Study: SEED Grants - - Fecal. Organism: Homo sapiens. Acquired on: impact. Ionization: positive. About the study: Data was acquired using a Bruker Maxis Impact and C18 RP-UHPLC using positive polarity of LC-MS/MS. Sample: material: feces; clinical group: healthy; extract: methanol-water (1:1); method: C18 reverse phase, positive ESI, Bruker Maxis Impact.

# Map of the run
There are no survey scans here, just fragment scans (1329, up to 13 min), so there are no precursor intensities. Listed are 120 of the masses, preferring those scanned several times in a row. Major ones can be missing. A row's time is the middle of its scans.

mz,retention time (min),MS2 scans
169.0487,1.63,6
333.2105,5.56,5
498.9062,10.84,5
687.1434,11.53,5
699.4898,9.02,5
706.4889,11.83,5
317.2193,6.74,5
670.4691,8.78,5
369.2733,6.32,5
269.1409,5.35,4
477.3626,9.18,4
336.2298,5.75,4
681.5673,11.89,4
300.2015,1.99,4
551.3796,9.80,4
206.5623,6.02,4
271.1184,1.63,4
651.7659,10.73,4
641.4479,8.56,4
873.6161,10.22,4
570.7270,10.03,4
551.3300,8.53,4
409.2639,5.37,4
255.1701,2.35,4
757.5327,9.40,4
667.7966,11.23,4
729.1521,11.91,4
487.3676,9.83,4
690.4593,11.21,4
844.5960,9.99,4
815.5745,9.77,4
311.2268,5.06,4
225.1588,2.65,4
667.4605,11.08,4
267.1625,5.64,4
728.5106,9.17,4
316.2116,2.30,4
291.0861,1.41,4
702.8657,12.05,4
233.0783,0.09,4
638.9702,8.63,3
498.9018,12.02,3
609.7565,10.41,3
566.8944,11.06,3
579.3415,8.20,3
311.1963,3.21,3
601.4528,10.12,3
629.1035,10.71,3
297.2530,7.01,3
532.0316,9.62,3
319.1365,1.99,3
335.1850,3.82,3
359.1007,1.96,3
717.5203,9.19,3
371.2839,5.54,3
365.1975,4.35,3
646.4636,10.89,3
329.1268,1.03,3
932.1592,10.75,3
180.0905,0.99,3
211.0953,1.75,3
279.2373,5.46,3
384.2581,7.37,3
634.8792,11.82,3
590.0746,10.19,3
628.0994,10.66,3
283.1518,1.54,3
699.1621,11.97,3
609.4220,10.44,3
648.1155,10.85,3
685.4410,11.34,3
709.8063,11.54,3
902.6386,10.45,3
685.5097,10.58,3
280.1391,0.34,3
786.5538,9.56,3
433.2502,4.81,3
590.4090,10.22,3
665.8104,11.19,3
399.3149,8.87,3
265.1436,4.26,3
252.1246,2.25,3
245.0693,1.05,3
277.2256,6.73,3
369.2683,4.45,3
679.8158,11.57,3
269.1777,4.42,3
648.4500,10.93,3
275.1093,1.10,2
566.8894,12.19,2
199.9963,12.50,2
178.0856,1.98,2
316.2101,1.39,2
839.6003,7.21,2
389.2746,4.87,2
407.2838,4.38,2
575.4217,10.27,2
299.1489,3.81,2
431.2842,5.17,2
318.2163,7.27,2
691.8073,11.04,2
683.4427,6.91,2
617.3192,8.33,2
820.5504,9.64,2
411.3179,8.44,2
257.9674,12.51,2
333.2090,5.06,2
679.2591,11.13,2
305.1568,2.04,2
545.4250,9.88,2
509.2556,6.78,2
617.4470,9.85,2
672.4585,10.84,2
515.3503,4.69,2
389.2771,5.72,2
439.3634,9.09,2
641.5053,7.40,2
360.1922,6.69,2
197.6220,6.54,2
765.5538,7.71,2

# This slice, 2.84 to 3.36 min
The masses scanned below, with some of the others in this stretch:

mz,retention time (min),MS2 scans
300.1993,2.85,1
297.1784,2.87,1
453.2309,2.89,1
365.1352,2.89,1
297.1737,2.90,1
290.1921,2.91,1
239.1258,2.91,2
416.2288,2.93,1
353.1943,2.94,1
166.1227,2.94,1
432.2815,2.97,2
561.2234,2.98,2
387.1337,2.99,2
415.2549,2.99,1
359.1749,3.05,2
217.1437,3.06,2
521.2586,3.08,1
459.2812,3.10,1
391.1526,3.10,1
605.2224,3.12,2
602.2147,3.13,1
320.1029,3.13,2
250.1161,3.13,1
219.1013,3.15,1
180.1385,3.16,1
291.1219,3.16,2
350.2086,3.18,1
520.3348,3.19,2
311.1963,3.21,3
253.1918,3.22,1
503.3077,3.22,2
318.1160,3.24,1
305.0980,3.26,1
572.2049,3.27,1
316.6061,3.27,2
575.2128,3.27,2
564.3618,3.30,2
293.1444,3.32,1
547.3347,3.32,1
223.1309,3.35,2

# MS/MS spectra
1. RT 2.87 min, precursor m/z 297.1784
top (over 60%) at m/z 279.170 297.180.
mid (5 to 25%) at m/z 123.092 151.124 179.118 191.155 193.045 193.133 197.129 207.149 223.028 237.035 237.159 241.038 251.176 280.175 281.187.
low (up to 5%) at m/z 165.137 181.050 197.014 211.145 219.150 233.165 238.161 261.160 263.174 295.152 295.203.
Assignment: Ion formula probably C15H25N2O4+. This scan alone may not settle the call. Estimated probability 0.54.
Fragment ions: m/z 123.092 C7H11N2+ (C8H14O4 lost); m/z 151.124 C9H15N2+ (C6H10O4 lost); m/z 179.118 C10H15N2O+ (C5H10O3 lost); m/z 191.155 C12H19N2+ (C3H6O4 lost); m/z 193.133 C11H17N2O+ (C4H8O3 lost); m/z 197.129 C10H17N2O2+ (C5H8O2 lost); m/z 207.149 C12H19N2O+ (C3H6O3 lost); m/z 211.145 C11H19N2O2+ (C4H6O2 lost); m/z 237.159 C13H21N2O2+ (C2H4O2 lost); m/z 251.176 C14H23N2O2+ (CH2O2 lost); m/z 261.160 C15H21N2O2+ (2 H2O lost); m/z 279.170 C15H23N2O3+ (H2O lost); m/z 297.180 C15H25N2O4+ precursor
Structure candidates for C15H24N2O4 [M+H]+, most likely first: CC1CCC2C(C)C(=O)N(N)C3OC4(C)CCC1C23OO4, p=0.17; other, p=0.83

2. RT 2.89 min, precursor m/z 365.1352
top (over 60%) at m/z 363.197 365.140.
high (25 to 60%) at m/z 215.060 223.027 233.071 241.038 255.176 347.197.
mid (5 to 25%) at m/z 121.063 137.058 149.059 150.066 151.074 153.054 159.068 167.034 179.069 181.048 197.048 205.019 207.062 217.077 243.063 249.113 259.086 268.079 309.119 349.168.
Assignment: Ion formula probably C20H22NaO5+. This ion alone may not settle the call. Much of the strong signal is not assigned to this ion.

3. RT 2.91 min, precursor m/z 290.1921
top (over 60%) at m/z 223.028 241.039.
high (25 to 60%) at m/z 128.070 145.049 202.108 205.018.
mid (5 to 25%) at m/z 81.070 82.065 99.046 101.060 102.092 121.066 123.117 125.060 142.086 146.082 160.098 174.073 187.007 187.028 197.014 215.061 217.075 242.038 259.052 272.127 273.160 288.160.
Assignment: By mass alone: 99.046 C5H7O2+. Formula: undetermined. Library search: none.

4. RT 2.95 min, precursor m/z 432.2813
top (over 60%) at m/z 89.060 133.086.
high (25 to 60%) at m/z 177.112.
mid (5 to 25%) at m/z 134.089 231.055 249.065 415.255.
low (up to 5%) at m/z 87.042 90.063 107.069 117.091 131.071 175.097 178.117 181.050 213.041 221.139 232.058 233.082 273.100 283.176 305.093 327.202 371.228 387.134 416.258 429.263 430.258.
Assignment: [M+NH4]+ of C18H38O10, probably Nonaethylene glycol, OCCOCCOCCOCCOCCOCCOCCOCCOCCO. Estimated probability 0.86. Likely class: Organooxygen compounds.
Fragment ions: m/z 89.060 C4H9O2+; m/z 133.086 C6H13O3+; m/z 177.112 C8H17O4+; m/z 221.139 C10H21O5+; m/z 415.255 C18H39O10+ (NH3 lost)
Structure candidates for C18H38O10 [M+NH4]+, most likely first: Nonaethylene glycol, OCCOCCOCCOCCOCCOCCOCCOCCOCCO, p=0.86; other, p=0.14

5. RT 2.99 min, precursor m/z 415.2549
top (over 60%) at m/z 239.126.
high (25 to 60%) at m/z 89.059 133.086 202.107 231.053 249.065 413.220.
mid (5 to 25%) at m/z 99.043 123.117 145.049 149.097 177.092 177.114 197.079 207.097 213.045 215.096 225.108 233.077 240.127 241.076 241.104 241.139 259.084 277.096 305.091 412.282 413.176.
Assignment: Appears at about the same time as scan 4, and together they fit one molecule, C18H38O10, as [M+NH4]+ there and [M+H]+ here. The ion is then C18H39O10+.

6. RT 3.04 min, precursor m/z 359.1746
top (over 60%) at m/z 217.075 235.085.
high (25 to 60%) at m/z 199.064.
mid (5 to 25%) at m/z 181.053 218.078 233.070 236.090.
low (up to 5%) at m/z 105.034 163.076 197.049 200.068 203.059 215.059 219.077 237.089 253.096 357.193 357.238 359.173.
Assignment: Ranked ion formulas (unconfirmed): C15H27N4O4S+, score 0.09. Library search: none.

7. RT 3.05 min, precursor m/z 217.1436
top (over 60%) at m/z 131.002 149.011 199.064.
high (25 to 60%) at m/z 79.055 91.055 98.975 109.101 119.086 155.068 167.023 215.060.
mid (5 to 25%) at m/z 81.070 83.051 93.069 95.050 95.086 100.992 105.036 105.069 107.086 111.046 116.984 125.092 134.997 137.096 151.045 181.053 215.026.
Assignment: Ion formula probably C11H21O4+. Much of the strong signal is not assigned to this ion.

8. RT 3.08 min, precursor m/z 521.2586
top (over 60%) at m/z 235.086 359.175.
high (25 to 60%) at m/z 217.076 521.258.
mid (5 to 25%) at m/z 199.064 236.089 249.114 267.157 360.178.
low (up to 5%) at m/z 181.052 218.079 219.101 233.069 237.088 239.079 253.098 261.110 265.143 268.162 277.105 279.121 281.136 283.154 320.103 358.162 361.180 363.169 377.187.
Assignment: Ion formula probably C22H42NaO12+. This ion alone may not settle the call. Much of the strong signal is not assigned to this ion.

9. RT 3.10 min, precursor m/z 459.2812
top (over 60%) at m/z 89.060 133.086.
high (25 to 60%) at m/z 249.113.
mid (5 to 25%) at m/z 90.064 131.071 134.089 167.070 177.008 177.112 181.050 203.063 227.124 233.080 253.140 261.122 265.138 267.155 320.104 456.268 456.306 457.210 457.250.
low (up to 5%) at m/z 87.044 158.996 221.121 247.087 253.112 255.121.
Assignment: [M+H]+ of C20H42O11, probably decaethylene glycol, OCCOCCOCCOCCOCCOCCOCCOCCOCCOCCO. Estimated probability 0.81.
Fragment ions: m/z 87.044 C4H7O2+; m/z 89.060 C4H9O2+; m/z 131.071 C6H11O3+; m/z 133.086 C6H13O3+; m/z 167.070 C9H11O3+; m/z 177.112 C8H17O4+; m/z 181.050 C9H9O4+; m/z 233.080 C13H13O4+; m/z 249.113 C14H17O4+
Structure candidates for C20H42O11 [M+H]+, most likely first: decaethylene glycol, OCCOCCOCCOCCOCCOCCOCCOCCOCCOCCO, p=0.81; other, p=0.19

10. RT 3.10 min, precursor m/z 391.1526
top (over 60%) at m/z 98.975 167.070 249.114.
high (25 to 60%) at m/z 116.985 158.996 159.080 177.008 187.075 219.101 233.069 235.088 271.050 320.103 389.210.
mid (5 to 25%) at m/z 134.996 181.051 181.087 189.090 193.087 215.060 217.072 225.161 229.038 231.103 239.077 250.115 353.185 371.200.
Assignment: Reads as calcium adduct ion (CaC15H29NO8+). Estimated probability 0.56.

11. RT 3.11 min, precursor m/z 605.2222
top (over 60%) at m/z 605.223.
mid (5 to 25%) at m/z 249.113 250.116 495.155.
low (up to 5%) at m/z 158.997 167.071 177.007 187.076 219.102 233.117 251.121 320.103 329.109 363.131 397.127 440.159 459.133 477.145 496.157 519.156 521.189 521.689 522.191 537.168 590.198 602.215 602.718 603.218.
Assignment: [M+Na]+ of C28H38O13; probably Lyoniresinol 9'-glucoside, COc1cc(C2c3c(cc(OC)c(O)c3OC)CC(CO)C2COC2OC(CO)C(O)C(O)C2O)cc(OC)c1O or a near isomer. Estimated probability 0.81.
Fragment ions: m/z 167.071 C9H11O3+; m/z 187.076 C12H11O2+; m/z 219.102 C13H15O3+; m/z 329.109 C11H21O11+; m/z 397.127 C20H22NaO7+; m/z 477.145 C23H25O11+; m/z 495.155 C23H27O12+ (C5H11NaO lost)
Structure candidates for C28H38O13 [M+Na]+, most likely first: Lyoniresinol 9'-glucoside, COc1cc(C2c3c(cc(OC)c(O)c3OC)CC(CO)C2COC2OC(CO)C(O)C(O)C2O)cc(OC)c1O, p=0.45; Lyoniresinol 9-glucoside, COc1cc(C2c3c(cc(OC)c(O)c3OC)CC(COC3OC(CO)C(O)C(O)C3O)C2CO)cc(OC)c1O, p=0.12; COc1cc(C2c3c(cc(OC)c(OC)c3O)CC(CO)C2COC2OC(CO)C(O)C(O)C2O)cc(OC)c1O, p=0.10; COc1cc(C2c3cc(OC)c(OC4OC(CO)C(O)C(O)C4O)c(OC)c3CC(CO)C2CO)cc(OC)c1O, p=0.07; COc1cc(C2c3cc(OC)c(O)c(OC)c3CC(CO)C2COC2OC(CO)C(O)C(O)C2O)cc(OC)c1O, p=0.07; other, p=0.19

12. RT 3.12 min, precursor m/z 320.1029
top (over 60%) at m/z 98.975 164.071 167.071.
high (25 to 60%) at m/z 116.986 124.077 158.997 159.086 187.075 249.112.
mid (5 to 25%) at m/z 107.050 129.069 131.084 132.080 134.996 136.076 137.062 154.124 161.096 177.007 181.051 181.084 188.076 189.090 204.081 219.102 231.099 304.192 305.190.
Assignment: Reads as calcium adduct ion (CaC14H20N2O4+). Estimated probability 0.56.

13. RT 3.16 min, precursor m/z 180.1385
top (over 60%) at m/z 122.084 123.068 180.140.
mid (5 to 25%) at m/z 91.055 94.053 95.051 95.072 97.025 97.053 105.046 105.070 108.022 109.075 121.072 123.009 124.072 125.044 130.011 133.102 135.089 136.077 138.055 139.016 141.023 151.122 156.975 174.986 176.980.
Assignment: Ion formula probably C11H18NO+.

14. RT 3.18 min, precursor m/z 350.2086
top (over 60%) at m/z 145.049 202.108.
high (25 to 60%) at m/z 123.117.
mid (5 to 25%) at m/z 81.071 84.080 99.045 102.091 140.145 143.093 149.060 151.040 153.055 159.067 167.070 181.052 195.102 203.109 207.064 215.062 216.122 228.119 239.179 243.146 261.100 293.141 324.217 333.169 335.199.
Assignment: By mass alone: 140.145 C9H18N+, 84.080 C5H10N+, 81.071 C6H9+. Ranked ion formulas (unconfirmed): C16H33NO5P+, score 0.29; C18H28N3O4+, score 0.17. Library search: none.

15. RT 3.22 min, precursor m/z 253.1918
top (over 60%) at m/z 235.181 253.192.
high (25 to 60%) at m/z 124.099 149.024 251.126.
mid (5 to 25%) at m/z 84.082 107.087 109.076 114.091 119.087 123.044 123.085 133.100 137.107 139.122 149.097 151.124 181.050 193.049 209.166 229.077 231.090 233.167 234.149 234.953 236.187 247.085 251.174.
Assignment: Ion formula probably C14H25N2O2+. Estimated probability 0.54.
Fragment ions: m/z 84.082 C5H10N+ (C9H15NO2 lost); m/z 107.087 C8H11+ (C6H14N2O2 lost); m/z 109.076 C6H9N2+ (C8H16O2 lost); m/z 114.091 C6H12NO+ (C8H13NO lost); m/z 119.087 C9H11+ (C5H14N2O2 lost); m/z 123.044 C7H7O2+ (C7H18N2 lost); m/z 133.100 C10H13+ (C4H12N2O2 lost); m/z 137.107 C8H13N2+ (C6H12O2 lost); m/z 139.122 C8H15N2+ (C6H10O2 lost); m/z 149.097 C10H13O+ (C4H12N2O lost); m/z 151.124 C9H15N2+ (C5H10O2 lost); m/z 209.166 C12H21N2O+ (C2H4O lost); m/z 235.181 C14H23N2O+ (H2O lost); m/z 253.192 C14H25N2O2+ precursor

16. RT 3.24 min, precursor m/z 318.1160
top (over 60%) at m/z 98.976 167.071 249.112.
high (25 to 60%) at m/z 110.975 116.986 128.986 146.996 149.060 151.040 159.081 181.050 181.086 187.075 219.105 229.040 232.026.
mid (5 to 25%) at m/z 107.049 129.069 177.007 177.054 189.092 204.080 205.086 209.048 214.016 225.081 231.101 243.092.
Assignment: Reads as calcium adduct ion (CaC16H22O4+). Estimated probability 0.60.

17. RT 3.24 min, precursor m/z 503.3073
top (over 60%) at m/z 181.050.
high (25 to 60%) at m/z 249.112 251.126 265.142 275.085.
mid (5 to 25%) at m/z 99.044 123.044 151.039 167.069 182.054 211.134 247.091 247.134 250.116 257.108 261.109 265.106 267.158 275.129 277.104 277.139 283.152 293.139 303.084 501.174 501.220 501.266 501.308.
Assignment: [M+H]+ of C22H46O12, probably undecaethylene glycol, OCCOCCOCCOCCOCCOCCOCCOCCOCCOCCOCCO. Estimated probability 0.79. Likely class: Organooxygen compounds. This scan alone may not settle the call.
Fragment ions: m/z 99.044 C5H7O2+; m/z 123.044 C7H7O2+; m/z 151.039 C8H7O3+; m/z 167.069 C9H11O3+; m/z 181.050 C9H9O4+; m/z 211.134 C12H19O3+; m/z 247.134 C15H19O3+; m/z 249.112 C14H17O4+; m/z 251.126 C14H19O4+; m/z 265.106 C14H17O5+; m/z 265.142 C15H21O4+; m/z 267.158 C15H23O4+; m/z 275.129 C16H19O4+
Structure candidates for C22H46O12 [M+H]+, most likely first: undecaethylene glycol, OCCOCCOCCOCCOCCOCCOCCOCCOCCOCCOCCO, p=0.79; other, p=0.21

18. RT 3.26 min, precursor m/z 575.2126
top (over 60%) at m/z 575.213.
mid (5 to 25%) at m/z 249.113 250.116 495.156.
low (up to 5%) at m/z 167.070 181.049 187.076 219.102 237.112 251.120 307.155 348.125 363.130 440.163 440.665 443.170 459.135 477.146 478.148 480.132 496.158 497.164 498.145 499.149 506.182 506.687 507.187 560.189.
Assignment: [M+Na]+ of C27H36O12; probably Lyoniside, COc1cc(C2c3c(cc(OC)c(O)c3OC)CC(CO)C2COC2OCC(O)C(O)C2O)cc(OC)c1O or a near isomer. Estimated probability 0.79.
Fragment ions: m/z 187.076 C12H11O2+; m/z 495.156 C23H27O12+ (C4H9Na lost); m/z 575.213 C27H36NaO12+ precursor
Structure candidates for C27H36O12 [M+Na]+, most likely first: Lyoniside, COc1cc(C2c3c(cc(OC)c(O)c3OC)CC(CO)C2COC2OCC(O)C(O)C2O)cc(OC)c1O, p=0.25; COc1cc(C2c3c(cc(OC)c(OC4OCC(O)C(O)C4O)c3OC)CC(CO)C2CO)cc(OC)c1O, p=0.05; other, p=0.70

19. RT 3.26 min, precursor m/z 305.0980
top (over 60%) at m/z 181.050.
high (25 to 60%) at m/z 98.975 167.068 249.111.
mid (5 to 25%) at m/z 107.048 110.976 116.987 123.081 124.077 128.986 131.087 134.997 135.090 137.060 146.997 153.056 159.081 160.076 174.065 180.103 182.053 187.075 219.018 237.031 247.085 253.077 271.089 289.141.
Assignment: Reads as calcium adduct ion (CaC11H23NO4S+). Estimated probability 0.57.

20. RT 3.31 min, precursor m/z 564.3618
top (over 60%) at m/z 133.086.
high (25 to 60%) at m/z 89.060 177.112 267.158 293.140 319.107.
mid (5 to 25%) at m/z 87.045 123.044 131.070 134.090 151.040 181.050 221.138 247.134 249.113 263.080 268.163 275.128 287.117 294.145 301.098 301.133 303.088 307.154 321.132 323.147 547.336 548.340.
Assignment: [M+NH4]+ of C24H50O13, probably dodecaethylene glycol, OCCOCCOCCOCCOCCOCCOCCOCCOCCOCCOCCOCCO. Estimated probability 0.72. Likely class: Organooxygen compounds.
Fragment ions: m/z 87.045 C4H7O2+; m/z 89.060 C4H9O2+; m/z 123.044 C7H7O2+; m/z 131.070 C6H11O3+; m/z 133.086 C6H13O3+; m/z 151.040 C8H7O3+; m/z 177.112 C8H17O4+; m/z 181.050 C9H9O4+; m/z 221.138 C10H21O5+; m/z 247.134 C15H19O3+; m/z 249.113 C14H17O4+; m/z 267.158 C15H23O4+; m/z 275.128 C16H19O4+; m/z 293.140 C16H21O5+; m/z 307.154 C17H23O5+; m/z 547.336 C24H51O13+ (NH3 lost)
Structure candidates for C24H50O13 [M+NH4]+, most likely first: dodecaethylene glycol, OCCOCCOCCOCCOCCOCCOCCOCCOCCOCCOCCOCCO, p=0.72; other, p=0.28

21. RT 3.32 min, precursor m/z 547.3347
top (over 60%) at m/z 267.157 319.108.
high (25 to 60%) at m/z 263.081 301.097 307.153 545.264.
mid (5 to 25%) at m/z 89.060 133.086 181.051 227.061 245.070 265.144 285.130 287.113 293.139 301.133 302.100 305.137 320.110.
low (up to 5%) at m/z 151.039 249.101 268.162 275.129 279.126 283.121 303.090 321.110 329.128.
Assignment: Appears at about the same time as scan 20, and together they fit one molecule, C24H50O13, as [M+NH4]+ there and [M+H]+ here. So this ion is probably C24H51O13+.

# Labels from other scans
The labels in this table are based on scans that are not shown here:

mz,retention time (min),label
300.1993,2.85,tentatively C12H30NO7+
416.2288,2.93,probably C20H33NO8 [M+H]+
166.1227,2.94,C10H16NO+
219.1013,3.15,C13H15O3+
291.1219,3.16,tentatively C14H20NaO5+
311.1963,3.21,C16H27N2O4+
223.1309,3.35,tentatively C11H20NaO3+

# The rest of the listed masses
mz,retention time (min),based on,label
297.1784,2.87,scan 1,tentatively C15H25N2O4+
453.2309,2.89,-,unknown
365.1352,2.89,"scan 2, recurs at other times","tentatively C20H22NaO5+ (the spectrum may be mixed) (perhaps background, or a peak's tail)"
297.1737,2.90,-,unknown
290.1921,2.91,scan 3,unknown
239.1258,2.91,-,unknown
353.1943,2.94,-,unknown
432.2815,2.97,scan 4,"likely Nonaethylene glycol, C18H38O10 [M+NH4]+, usually a lab contaminant"
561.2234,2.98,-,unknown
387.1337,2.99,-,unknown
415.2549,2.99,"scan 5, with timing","probably [M+H]+ of the molecule that gives 432.2815 (likely Nonaethylene glycol), usually a lab contaminant"
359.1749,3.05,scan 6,unknown
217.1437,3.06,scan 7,tentatively C11H21O4+ (the spectrum may be mixed)
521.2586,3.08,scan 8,tentatively C22H42NaO12+ (the spectrum may be mixed)
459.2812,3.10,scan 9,"likely decaethylene glycol, C20H42O11 [M+H]+, usually a lab contaminant"
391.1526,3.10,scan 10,probably a calcium adduct ion
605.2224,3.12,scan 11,"likely Lyoniresinol 9'-glucoside or an isomer, C28H38O13 [M+Na]+"
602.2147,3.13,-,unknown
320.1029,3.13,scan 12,probably a calcium adduct ion
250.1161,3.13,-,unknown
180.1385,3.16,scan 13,tentatively C11H18NO+
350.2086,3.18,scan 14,unknown
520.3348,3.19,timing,"probably [M+NH4]+ of the molecule that gives 503.3077 (likely undecaethylene glycol), usually a lab contaminant"
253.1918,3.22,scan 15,tentatively C14H25N2O2+
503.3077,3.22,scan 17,"likely undecaethylene glycol, C22H46O12 [M+H]+, usually a lab contaminant"
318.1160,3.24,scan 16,probably a calcium adduct ion
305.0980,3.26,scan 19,probably a calcium adduct ion
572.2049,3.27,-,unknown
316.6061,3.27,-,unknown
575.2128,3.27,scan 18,"likely Lyoniside or an isomer, C27H36O12 [M+Na]+"
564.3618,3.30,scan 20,"likely dodecaethylene glycol, C24H50O13 [M+NH4]+, usually a lab contaminant"
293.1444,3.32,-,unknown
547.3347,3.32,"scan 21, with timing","probably [M+H]+ of the molecule that gives 564.3618 (likely dodecaethylene glycol), usually a lab contaminant"

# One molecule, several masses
- At 2.97 min, 2 masses probably come from one molecule, likely Nonaethylene glycol (C18H38O10), usually a lab contaminant: 432.2815 [M+NH4]+ and 415.2549 [M+H]+.
- At 3.22 min, 2 masses probably come from one molecule, likely undecaethylene glycol (C22H46O12), usually a lab contaminant: 503.3077 [M+H]+ and 520.3348 [M+NH4]+.
- At 3.30 min, 2 masses probably come from one molecule, likely dodecaethylene glycol (C24H50O13), usually a lab contaminant: 564.3618 [M+NH4]+ and 547.3347 [M+H]+.